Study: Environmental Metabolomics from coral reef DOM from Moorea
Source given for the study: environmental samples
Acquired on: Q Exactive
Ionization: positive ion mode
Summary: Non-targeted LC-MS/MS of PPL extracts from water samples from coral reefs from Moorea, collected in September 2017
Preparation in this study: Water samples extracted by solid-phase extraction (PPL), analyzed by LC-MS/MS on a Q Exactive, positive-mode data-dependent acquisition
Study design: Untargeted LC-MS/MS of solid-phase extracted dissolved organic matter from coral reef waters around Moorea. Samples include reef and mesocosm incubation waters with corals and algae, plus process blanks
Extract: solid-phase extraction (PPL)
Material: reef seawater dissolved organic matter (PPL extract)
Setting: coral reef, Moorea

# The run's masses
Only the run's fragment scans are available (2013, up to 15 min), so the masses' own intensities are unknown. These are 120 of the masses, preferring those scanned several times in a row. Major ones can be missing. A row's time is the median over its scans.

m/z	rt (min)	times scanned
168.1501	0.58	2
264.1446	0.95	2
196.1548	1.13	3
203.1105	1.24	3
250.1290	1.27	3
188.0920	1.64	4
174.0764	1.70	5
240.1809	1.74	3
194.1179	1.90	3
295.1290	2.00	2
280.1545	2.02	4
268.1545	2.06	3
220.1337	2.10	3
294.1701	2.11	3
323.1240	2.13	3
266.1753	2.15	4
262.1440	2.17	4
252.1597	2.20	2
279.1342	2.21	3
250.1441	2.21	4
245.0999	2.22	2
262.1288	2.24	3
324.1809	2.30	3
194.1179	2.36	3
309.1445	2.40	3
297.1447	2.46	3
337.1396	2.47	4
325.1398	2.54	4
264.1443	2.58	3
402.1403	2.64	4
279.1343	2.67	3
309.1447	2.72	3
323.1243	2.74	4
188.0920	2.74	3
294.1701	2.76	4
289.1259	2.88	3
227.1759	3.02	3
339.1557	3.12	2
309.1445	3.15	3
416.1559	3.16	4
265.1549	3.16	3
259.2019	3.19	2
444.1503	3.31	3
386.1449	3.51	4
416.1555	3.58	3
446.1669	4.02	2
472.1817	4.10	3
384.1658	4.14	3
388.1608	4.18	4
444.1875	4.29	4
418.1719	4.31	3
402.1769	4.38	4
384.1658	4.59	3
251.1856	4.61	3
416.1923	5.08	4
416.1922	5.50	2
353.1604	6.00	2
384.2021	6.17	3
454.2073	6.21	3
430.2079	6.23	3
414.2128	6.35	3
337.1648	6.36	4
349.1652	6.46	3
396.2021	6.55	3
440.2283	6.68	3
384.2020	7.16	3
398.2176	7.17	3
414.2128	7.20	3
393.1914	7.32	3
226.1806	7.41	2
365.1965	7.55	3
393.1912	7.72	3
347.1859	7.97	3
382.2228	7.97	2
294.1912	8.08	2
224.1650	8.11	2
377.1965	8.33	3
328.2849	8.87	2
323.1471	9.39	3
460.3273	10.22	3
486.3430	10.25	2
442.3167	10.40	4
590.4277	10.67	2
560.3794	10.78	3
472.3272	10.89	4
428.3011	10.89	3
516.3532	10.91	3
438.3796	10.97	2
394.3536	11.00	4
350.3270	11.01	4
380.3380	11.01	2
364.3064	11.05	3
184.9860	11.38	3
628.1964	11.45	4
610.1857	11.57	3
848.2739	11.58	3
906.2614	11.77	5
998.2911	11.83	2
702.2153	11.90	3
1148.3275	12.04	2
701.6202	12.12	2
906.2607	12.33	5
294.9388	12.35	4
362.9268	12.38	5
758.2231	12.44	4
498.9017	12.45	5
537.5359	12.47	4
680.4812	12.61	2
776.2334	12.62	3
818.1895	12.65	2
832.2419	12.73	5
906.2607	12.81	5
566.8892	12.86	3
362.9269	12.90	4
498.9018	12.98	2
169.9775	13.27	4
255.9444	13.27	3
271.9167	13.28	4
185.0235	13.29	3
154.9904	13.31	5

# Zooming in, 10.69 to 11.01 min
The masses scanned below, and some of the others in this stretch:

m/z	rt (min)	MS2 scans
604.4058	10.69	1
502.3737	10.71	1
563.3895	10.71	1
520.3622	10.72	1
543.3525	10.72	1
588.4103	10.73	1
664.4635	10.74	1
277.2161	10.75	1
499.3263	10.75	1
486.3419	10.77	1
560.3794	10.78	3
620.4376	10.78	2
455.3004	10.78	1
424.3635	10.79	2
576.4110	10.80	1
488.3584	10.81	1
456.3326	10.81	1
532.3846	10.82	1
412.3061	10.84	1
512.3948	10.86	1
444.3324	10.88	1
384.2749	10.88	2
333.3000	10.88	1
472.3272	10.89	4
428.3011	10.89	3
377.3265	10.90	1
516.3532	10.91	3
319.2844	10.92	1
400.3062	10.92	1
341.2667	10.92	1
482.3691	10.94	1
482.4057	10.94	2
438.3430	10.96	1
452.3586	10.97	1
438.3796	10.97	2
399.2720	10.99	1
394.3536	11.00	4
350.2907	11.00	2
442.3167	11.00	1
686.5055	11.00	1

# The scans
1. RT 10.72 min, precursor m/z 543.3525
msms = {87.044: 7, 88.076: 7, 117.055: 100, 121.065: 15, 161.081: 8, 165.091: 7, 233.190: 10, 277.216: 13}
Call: Tentatively CCCCCCCCc1ccc(OCCOCCOCCOCCOCCOCCOCC(=O)OC)cc1 or a related isomer (C29H50O9, [M+H]+). Likely class: Phenol ethers.
Assigned peaks: 87.044 C4H7O2+ | 117.055 C5H9O3+ | 121.065 C8H9O+ | 161.081 C7H13O4+ | 165.091 C10H13O2+ | 233.190 C16H25O+ | 277.216 C18H29O2+
Ranked candidates for C29H50O9 [M+H]+: CCCCCCCCc1ccc(OCCOCCOCCOCCOCCOCCOCC(=O)OC)cc1: 18% | none of these: 82%

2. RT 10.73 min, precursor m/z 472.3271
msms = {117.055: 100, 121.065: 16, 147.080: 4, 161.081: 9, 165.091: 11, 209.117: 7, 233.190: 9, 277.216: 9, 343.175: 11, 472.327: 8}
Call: C25H46NO7+; most likely C25H42O7 as [M+NH4]+. No structure assigned. Likely class: Benzene and substituted derivatives.
Assigned peaks: 117.055 C5H9O3+ | 121.065 C8H9O+ | 147.080 C10H11O+ | 161.081 C7H13O4+ | 165.091 C10H13O2+ | 209.117 C12H17O3+ | 233.190 C16H25O+ | 277.216 C18H29O2+ | 343.175 C17H27O7+ | 472.327 C25H46NO7+ (precursor)
Ranked candidates for C25H42O7 [M+NH4]+: COC(=O)COCCOCCOCCOCCOc1ccc(C(C)(C)CC(C)(C)C)cc1 (in silico): 21% | CCCCCCCCc1ccc(OCCOCCOCCOCCOCC(=O)OC)cc1: 4% | none of these: 75%

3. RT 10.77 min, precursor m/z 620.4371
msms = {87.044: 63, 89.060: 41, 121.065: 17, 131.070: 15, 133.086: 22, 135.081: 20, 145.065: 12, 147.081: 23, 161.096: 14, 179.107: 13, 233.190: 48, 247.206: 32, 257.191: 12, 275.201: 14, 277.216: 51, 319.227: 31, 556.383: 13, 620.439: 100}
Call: The ion is C32H62NO10+.
Assigned peaks: 87.044 C4H7O2+ | 89.060 C4H9O2+ | 121.065 C8H9O+ | 131.070 C6H11O3+ | 133.086 C6H13O3+ | 135.081 C9H11O+ | 145.065 C10H9O+ | 147.081 C10H11O+ | 161.096 C11H13O+ | 179.107 C11H15O2+ | 233.190 C16H25O+ | 247.206 C17H27O+ | 257.191 C18H25O+ | 275.201 C18H27O2+ | 277.216 C18H29O2+ | 319.227 C20H31O3+ | 556.383 C30H54NO8+ | 620.439 C32H62NO10+ (precursor)

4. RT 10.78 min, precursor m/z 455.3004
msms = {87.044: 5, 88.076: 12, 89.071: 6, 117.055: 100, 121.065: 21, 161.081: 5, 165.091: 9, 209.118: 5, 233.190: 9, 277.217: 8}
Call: Tentatively CCCCCCCCc1ccc(OCCOCCOCCOCCOCC(=O)OC)cc1 or a related isomer (C25H42O7, [M+H]+).
Assigned peaks: 87.044 C4H7O2+ | 117.055 C5H9O3+ | 121.065 C8H9O+ | 161.081 C7H13O4+ | 165.091 C10H13O2+ | 209.118 C12H17O3+ | 233.190 C16H25O+ | 277.217 C18H29O2+
Ranked candidates for C25H42O7 [M+H]+: CCCCCCCCc1ccc(OCCOCCOCCOCCOCC(=O)OC)cc1: 35% | none of these: 65%

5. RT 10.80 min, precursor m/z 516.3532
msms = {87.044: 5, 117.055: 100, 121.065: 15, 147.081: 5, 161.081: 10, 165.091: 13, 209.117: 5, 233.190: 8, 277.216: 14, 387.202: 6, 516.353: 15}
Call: C27H50NO8+; most likely C27H46O8 as [M+NH4]+. No structure assigned. Likely class: Benzene and substituted derivatives.
Assigned peaks: 87.044 C4H7O2+ | 117.055 C5H9O3+ | 121.065 C8H9O+ | 147.081 C10H11O+ | 161.081 C7H13O4+ | 165.091 C10H13O2+ | 209.117 C12H17O3+ | 233.190 C16H25O+ | 277.216 C18H29O2+ | 387.202 C19H31O8+ | 516.353 C27H50NO8+ (precursor)
Ranked candidates for C27H46O8 [M+NH4]+: COC(=O)COCCOCCOCCOCCOCCOc1ccc(C(C)(C)CC(C)(C)C)cc1 (in silico): 23% | none of these: 77%

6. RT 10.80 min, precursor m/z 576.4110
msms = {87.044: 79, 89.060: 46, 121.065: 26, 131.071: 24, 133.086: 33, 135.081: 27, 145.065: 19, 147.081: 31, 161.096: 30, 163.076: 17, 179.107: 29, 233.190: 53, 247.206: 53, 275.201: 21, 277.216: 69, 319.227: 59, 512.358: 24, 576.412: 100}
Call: The ion is C30H58NO9+.
Assigned peaks: 87.044 C4H7O2+ | 89.060 C4H9O2+ | 121.065 C8H9O+ | 131.071 C6H11O3+ | 133.086 C6H13O3+ | 135.081 C9H11O+ | 145.065 C10H9O+ | 147.081 C10H11O+ | 161.096 C11H13O+ | 163.076 C10H11O2+ | 179.107 C11H15O2+ | 233.190 C16H25O+ | 247.206 C17H27O+ | 275.201 C18H27O2+ | 277.216 C18H29O2+ | 512.358 C28H50NO7+ | 576.412 C30H58NO9+ (precursor)

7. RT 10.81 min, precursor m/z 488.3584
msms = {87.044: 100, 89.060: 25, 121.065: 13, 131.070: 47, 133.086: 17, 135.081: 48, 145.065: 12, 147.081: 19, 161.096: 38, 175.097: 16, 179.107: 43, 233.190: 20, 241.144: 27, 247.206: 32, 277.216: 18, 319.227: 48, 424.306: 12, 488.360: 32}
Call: C26H50NO7+; most likely C26H46O7 as [M+NH4]+. No structure assigned.
Assigned peaks: 87.044 C4H7O2+ | 121.065 C8H9O+ | 131.070 C6H11O3+ | 135.081 C9H11O+ | 145.065 C10H9O+ | 147.081 C10H11O+ | 161.096 C11H13O+ | 175.097 C8H15O4+ | 179.107 C11H15O2+ | 233.190 C16H25O+ | 241.144 C13H21O4+ | 247.206 C17H27O+ | 424.306 C24H42NO5+ | 488.360 C26H50NO7+ (precursor)

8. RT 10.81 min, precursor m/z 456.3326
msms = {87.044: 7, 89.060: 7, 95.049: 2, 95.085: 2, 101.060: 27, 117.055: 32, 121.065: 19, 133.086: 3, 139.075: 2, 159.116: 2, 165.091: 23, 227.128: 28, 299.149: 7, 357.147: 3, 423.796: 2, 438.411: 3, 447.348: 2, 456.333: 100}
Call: Ion formula probably C25H46NO6+.
Assigned peaks: 87.044 C4H7O2+ | 95.049 C6H7O+ | 95.085 C7H11+ | 101.060 C5H9O2+ | 117.055 C5H9O3+ | 121.065 C8H9O+ | 139.075 C8H11O2+ | 159.116 C12H15+ | 165.091 C10H13O2+ | 227.128 C12H19O4+ | 299.149 C15H23O6+ | 456.333 C25H46NO6+ (precursor)

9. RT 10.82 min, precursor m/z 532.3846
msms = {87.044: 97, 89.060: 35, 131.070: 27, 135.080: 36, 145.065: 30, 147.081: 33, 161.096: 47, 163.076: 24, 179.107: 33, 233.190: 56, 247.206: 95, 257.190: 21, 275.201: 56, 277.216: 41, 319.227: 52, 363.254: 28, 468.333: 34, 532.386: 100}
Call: Ion formula probably C28H54NO8+.
Assigned peaks: 87.044 C4H7O2+ | 131.070 C6H11O3+ | 135.080 C9H11O+ | 145.065 C10H9O+ | 147.081 C10H11O+ | 161.096 C11H13O+ | 163.076 C10H11O2+ | 179.107 C11H15O2+ | 233.190 C16H25O+ | 247.206 C17H27O+ | 257.190 C18H25O+ | 275.201 C18H27O2+ | 277.216 C18H29O2+ | 468.333 C26H46NO6+ | 532.386 C28H54NO8+ (precursor)

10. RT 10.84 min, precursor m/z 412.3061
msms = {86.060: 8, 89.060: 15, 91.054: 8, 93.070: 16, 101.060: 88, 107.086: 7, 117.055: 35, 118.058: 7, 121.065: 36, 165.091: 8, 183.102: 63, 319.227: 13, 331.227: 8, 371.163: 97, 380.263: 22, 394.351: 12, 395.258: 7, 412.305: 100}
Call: Ion formula probably C23H42NO5+.
Assigned peaks: 86.060 C4H8NO+ | 91.054 C7H7+ | 93.070 C7H9+ | 101.060 C5H9O2+ | 107.086 C8H11+ | 117.055 C5H9O3+ | 121.065 C8H9O+ | 165.091 C10H13O2+ | 183.102 C10H15O3+ | 319.227 C20H31O3+ | 331.227 C21H31O3+ | 412.305 C23H42NO5+ (precursor)

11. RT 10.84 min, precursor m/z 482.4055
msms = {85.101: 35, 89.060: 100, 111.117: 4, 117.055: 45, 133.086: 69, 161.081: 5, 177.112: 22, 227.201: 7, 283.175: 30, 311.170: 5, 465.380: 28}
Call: C25H56NO7+; most likely C25H52O7 as [M+NH4]+. No structure assigned. Likely class: Organooxygen compounds.
Assigned peaks: 85.101 C6H13+ | 111.117 C8H15+ | 117.055 C5H9O3+ | 161.081 C7H13O4+ | 227.201 C14H27O2+ | 283.175 C12H27O7+ | 465.380 C25H53O7+ loss of NH3

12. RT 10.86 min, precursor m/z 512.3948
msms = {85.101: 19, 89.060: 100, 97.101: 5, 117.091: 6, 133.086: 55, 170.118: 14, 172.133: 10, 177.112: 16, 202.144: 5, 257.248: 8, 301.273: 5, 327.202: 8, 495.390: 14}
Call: Ion formula probably C29H54NO6+.
Assigned peaks: 85.101 C6H13+ | 97.101 C7H13+ | 117.091 C6H13O2+ | 170.118 C9H16NO2+ | 172.133 C9H18NO2+ | 202.144 C10H20NO3+ | 257.248 C16H33O2+ | 301.273 C18H37O3+

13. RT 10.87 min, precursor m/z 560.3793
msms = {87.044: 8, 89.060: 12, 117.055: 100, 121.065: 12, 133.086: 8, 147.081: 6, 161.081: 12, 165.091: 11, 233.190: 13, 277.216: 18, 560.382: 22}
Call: Elutes with scan 1, and together they fit one molecule, C29H50O9, as [M+H]+ there and [M+NH4]+ here. The ion is then C29H54NO9+.
Assigned peaks: 87.044 C4H7O2+ | 89.060 C4H9O2+ | 117.055 C5H9O3+ | 121.065 C8H9O+ | 133.086 C6H13O3+ | 147.081 C10H11O+ | 161.081 C7H13O4+ | 165.091 C10H13O2+ | 233.190 C16H25O+ | 277.216 C18H29O2+ | 560.382 C29H54NO9+ (precursor)
Ranked candidates for C29H50O9 [M+NH4]+: COC(=O)COCCOCCOCCOCCOCCOCCOc1ccc(C(C)(C)CC(C)(C)C)cc1 (in silico): 22% | CCCCCCCCc1ccc(OCCOCCOCCOCCOCCOCCOCC(=O)OC)cc1: 4% | none of these: 74%

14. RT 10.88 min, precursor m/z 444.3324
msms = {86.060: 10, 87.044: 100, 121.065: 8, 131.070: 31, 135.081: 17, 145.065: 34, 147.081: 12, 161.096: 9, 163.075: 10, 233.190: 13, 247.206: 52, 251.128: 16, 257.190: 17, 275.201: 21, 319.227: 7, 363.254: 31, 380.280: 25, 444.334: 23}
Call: The ion is C24H46NO6+. This scan alone may not settle the call.
Assigned peaks: 87.044 C4H7O2+ | 121.065 C8H9O+ | 131.070 C6H11O3+ | 135.081 C9H11O+ | 145.065 C10H9O+ | 147.081 C10H11O+ | 161.096 C11H13O+ | 163.075 C10H11O2+ | 233.190 C16H25O+ | 363.254 C22H35O4+ | 380.280 C22H38NO4+ | 444.334 C24H46NO6+ (precursor)

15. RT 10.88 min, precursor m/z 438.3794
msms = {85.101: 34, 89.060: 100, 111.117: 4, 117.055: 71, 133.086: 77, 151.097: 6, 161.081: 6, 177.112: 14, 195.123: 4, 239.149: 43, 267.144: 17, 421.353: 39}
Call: C23H52NO6+; most likely C23H48O6 as [M+NH4]+. No structure assigned. Likely class: Organooxygen compounds.
Assigned peaks: 85.101 C6H13+ | 111.117 C8H15+ | 117.055 C5H9O3+ | 151.097 C6H15O4+ | 161.081 C7H13O4+ | 195.123 C8H19O5+ | 239.149 C10H23O6+ | 421.353 C23H49O6+ loss of NH3

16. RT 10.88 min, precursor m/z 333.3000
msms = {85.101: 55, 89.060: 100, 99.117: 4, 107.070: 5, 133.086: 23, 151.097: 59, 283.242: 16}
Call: The ion is C19H41O4+. Likely class: Organooxygen compounds.
Assigned peaks: 85.101 C6H13+ | 99.117 C7H15+ | 107.070 C4H11O3+ | 151.097 C6H15O4+

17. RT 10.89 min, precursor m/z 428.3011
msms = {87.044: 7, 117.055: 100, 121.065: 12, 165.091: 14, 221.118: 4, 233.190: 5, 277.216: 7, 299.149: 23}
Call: C23H42NO6+; most likely C23H38O6 as [M+NH4]+. No structure assigned. Likely class: Benzene and substituted derivatives.
Assigned peaks: 87.044 C4H7O2+ | 117.055 C5H9O3+ | 121.065 C8H9O+ | 165.091 C10H13O2+ | 221.118 C13H17O3+ | 233.190 C16H25O+ | 277.216 C18H29O2+ | 299.149 C15H23O6+
Ranked candidates for C23H38O6 [M+NH4]+: COC(=O)COCCOCCOCCOc1ccc(C(C)(C)CC(C)(C)C)cc1 (in silico): 20% | CCCCCCCCc1ccc(OCCOCCOCCOCC(=O)OC)cc1: 4% | none of these: 76%

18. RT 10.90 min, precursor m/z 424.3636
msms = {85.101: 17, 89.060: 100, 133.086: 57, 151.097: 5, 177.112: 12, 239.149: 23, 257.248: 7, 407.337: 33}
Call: Likely Laureth-5, CCCCCCCCCCCCOCCOCCOCCOCCOCCO or a close isomer (C22H46O6, [M+NH4]+). Likely class: Organooxygen compounds.
Assigned peaks: 85.101 C6H13+ | 151.097 C6H15O4+ | 239.149 C10H23O6+ | 407.337 C22H47O6+ loss of NH3

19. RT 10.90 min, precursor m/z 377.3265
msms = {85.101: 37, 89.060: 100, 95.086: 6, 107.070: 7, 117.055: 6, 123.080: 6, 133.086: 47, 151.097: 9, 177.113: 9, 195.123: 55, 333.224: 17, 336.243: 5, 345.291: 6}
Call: Tentatively 2-[2-[2-(2-tridecoxyethoxy)ethoxy]ethoxy]ethanol, CCCCCCCCCCCCCOCCOCCOCCOCCO or a related isomer (C21H44O5, [M+H]+). Likely class: Organooxygen compounds.
Assigned peaks: 85.101 C6H13+ | 95.086 C7H11+ | 107.070 C4H11O3+ | 117.055 C5H9O3+ | 123.080 C8H11O+ | 151.097 C6H15O4+ | 195.123 C8H19O5+

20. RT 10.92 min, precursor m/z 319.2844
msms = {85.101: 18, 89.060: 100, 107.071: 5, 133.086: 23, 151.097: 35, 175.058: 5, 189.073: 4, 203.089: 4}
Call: Tentative: Triethylene Glycol Monododecyl Ether (C18H38O4, [M+H]+), CCCCCCCCCCCCOCCOCCOCCO, or a close isomer. The spectrum does not place double bonds or branches.
Assigned peaks: 85.101 C6H13+ | 107.071 C4H11O3+ | 151.097 C6H15O4+

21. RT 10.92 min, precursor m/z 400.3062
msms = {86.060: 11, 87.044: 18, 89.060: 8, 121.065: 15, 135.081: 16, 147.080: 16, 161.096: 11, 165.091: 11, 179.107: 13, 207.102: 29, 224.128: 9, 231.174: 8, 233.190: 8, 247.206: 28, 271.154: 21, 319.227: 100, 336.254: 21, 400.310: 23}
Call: Ion formula probably C22H42NO5+. This scan alone may not settle the call.
Assigned peaks: 87.044 C4H7O2+ | 121.065 C8H9O+ | 135.081 C9H11O+ | 147.080 C10H11O+ | 161.096 C11H13O+ | 165.091 C10H13O2+ | 179.107 C11H15O2+ | 207.102 C12H15O3+ | 271.154 C14H23O5+ | 319.227 C20H31O3+ | 336.254 C20H34NO3+ | 400.310 C22H42NO5+ (precursor)

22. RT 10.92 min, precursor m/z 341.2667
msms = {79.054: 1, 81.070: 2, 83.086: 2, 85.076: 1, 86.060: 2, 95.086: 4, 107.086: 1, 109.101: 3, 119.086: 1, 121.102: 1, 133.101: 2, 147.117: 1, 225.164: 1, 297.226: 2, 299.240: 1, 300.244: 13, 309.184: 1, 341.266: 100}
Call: Appears at about the same time as scan 20, and the two masses fit one molecule, C18H38O4, as [M+H]+ there and [M+Na]+ here. That would make the ion C18H38NaO4+.

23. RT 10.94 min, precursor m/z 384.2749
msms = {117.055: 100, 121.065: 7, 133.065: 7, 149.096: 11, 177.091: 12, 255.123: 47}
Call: The ion is C21H38NO5+. Likely class: Benzene and substituted derivatives.
Assigned peaks: 117.055 C5H9O3+ | 121.065 C8H9O+ | 133.065 C9H9O+ | 149.096 C10H13O+ | 177.091 C11H13O2+ | 255.123 C13H19O5+

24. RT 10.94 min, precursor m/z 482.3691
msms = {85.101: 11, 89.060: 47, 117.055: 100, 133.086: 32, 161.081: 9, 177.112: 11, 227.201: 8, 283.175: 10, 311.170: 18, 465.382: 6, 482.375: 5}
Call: C24H52NO8+; most likely C24H48O8 as [M+NH4]+. No structure assigned. Likely class: Carboxylic acids and derivatives.
Assigned peaks: 85.101 C6H13+ | 89.060 C4H9O2+ | 117.055 C5H9O3+ | 133.086 C6H13O3+ | 161.081 C7H13O4+ | 177.112 C8H17O4+ | 227.201 C14H27O2+ | 283.175 C12H27O7+ | 311.170 C13H27O8+ | 482.375 C24H52NO8+ (precursor)
Ranked candidates for C24H48O8 [M+NH4]+: CCCCCCCCCCCOCCOCCOCCOCCOCCOCC(=O)OC (in silico): 17% | none of these: 83%

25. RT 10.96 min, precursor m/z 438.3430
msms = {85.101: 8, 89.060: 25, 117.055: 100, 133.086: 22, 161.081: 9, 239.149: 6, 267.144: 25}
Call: C22H48NO7+; most likely C22H44O7 as [M+NH4]+. No structure assigned.
Assigned peaks: 85.101 C6H13+ | 89.060 C4H9O2+ | 117.055 C5H9O3+ | 133.086 C6H13O3+ | 161.081 C7H13O4+ | 239.149 C10H23O6+ | 267.144 C11H23O7+
Ranked candidates for C22H44O7 [M+NH4]+: CCCCCCCCCCCOCCOCCOCCOCCOCC(=O)OC (in silico): 17% | none of these: 83%

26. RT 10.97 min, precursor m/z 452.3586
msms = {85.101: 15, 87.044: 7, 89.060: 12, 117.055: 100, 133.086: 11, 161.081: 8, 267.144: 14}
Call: Tentatively CCCCCCCCCCCCOCCOCCOCCOCCOCC(=O)OC or a related isomer (C23H46O7, [M+NH4]+). Likely class: Carboxylic acids and derivatives.
Assigned peaks: 85.101 C6H13+ | 87.044 C4H7O2+ | 89.060 C4H9O2+ | 117.055 C5H9O3+ | 133.086 C6H13O3+ | 161.081 C7H13O4+ | 267.144 C11H23O7+

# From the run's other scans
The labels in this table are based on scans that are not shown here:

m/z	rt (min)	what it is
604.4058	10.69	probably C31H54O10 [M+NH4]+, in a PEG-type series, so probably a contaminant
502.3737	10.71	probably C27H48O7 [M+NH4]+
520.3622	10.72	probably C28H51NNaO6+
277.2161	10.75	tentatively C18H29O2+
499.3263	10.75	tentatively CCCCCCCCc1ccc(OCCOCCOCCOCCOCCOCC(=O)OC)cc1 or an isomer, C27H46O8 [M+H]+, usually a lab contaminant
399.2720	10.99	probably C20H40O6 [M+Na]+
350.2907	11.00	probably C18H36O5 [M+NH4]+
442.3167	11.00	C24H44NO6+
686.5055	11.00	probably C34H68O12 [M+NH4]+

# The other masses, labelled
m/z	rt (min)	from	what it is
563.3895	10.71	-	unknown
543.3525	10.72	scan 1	tentatively CCCCCCCCc1ccc(OCCOCCOCCOCCOCCOCCOCC(=O)OC)cc1 or an isomer, C29H50O9 [M+H]+, usually a lab contaminant
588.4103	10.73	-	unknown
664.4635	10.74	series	probably a PEG-type polymer or detergent, in a series with steps of C2H4O
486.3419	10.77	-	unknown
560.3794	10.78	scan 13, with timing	probably [M+NH4]+ of the molecule that gives 543.3525 (C29H50O9), usually a lab contaminant
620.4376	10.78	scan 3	C32H62NO10+, in a PEG-type series, so probably a contaminant
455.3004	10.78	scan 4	tentatively CCCCCCCCc1ccc(OCCOCCOCCOCCOCC(=O)OC)cc1 or an isomer, C25H42O7 [M+H]+, usually a lab contaminant
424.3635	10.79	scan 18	likely Laureth-5 or an isomer, C22H46O6 [M+NH4]+, usually a lab contaminant
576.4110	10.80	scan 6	C30H58NO9+, in a PEG-type series, so probably a contaminant
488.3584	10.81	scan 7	probably C26H46O7 [M+NH4]+, in a PEG-type series, so probably a contaminant
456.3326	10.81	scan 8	tentatively C25H46NO6+
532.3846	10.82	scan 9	tentatively C28H54NO8+, in a PEG-type series, so probably a contaminant
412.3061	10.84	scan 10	tentatively C23H42NO5+
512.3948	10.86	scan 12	tentatively C29H54NO6+
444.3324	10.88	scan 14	probably C24H46NO6+, in a PEG-type series, so probably a contaminant
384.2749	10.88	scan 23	C21H38NO5+, in a PEG-type series, so probably a contaminant
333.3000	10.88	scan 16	C19H41O4+
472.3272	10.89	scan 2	probably C25H42O7 [M+NH4]+, in a PEG-type series, so probably a contaminant
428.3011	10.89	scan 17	probably C23H38O6 [M+NH4]+, in a PEG-type series, so probably a contaminant
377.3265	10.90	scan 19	tentatively 2-[2-[2-(2-tridecoxyethoxy)ethoxy]ethoxy]ethanol or an isomer, C21H44O5 [M+H]+, usually a lab contaminant
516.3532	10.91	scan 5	probably C27H46O8 [M+NH4]+, in a PEG-type series, so probably a contaminant
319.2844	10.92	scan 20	tentatively Triethylene Glycol Monododecyl Ether or an isomer, C18H38O4 [M+H]+, usually a lab contaminant
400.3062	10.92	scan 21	tentatively C22H42NO5+, in a PEG-type series, so probably a contaminant
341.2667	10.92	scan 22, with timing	probably [M+Na]+ of the molecule that gives 319.2844 (tentatively Triethylene Glycol Monododecyl Ether or an isomer), usually a lab contaminant
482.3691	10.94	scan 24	probably C24H48O8 [M+NH4]+
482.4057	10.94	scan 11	probably C25H52O7 [M+NH4]+, in a PEG-type series, so probably a contaminant
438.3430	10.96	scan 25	probably C22H44O7 [M+NH4]+
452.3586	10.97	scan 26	tentatively CCCCCCCCCCCCOCCOCCOCCOCCOCC(=O)OC or an isomer, C23H46O7 [M+NH4]+, usually a lab contaminant
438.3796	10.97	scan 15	probably C23H48O6 [M+NH4]+, in a PEG-type series, so probably a contaminant
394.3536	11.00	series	probably a PEG-type polymer or detergent, in a series with steps of C2H4O

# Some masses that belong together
- At 10.72 min, 2 masses probably come from one molecule, tentatively CCCCCCCCc1ccc(OCCOCCOCCOCCOCCOCCOCC(=O)OC)cc1 or an isomer (C29H50O9), usually a lab contaminant: 543.3525 [M+H]+ and 560.3794 [M+NH4]+.
- At 10.92 min, 2 masses probably come from one molecule, tentatively Triethylene Glycol Monododecyl Ether or an isomer (C18H38O4), usually a lab contaminant: 319.2844 [M+H]+ and 341.2667 [M+Na]+.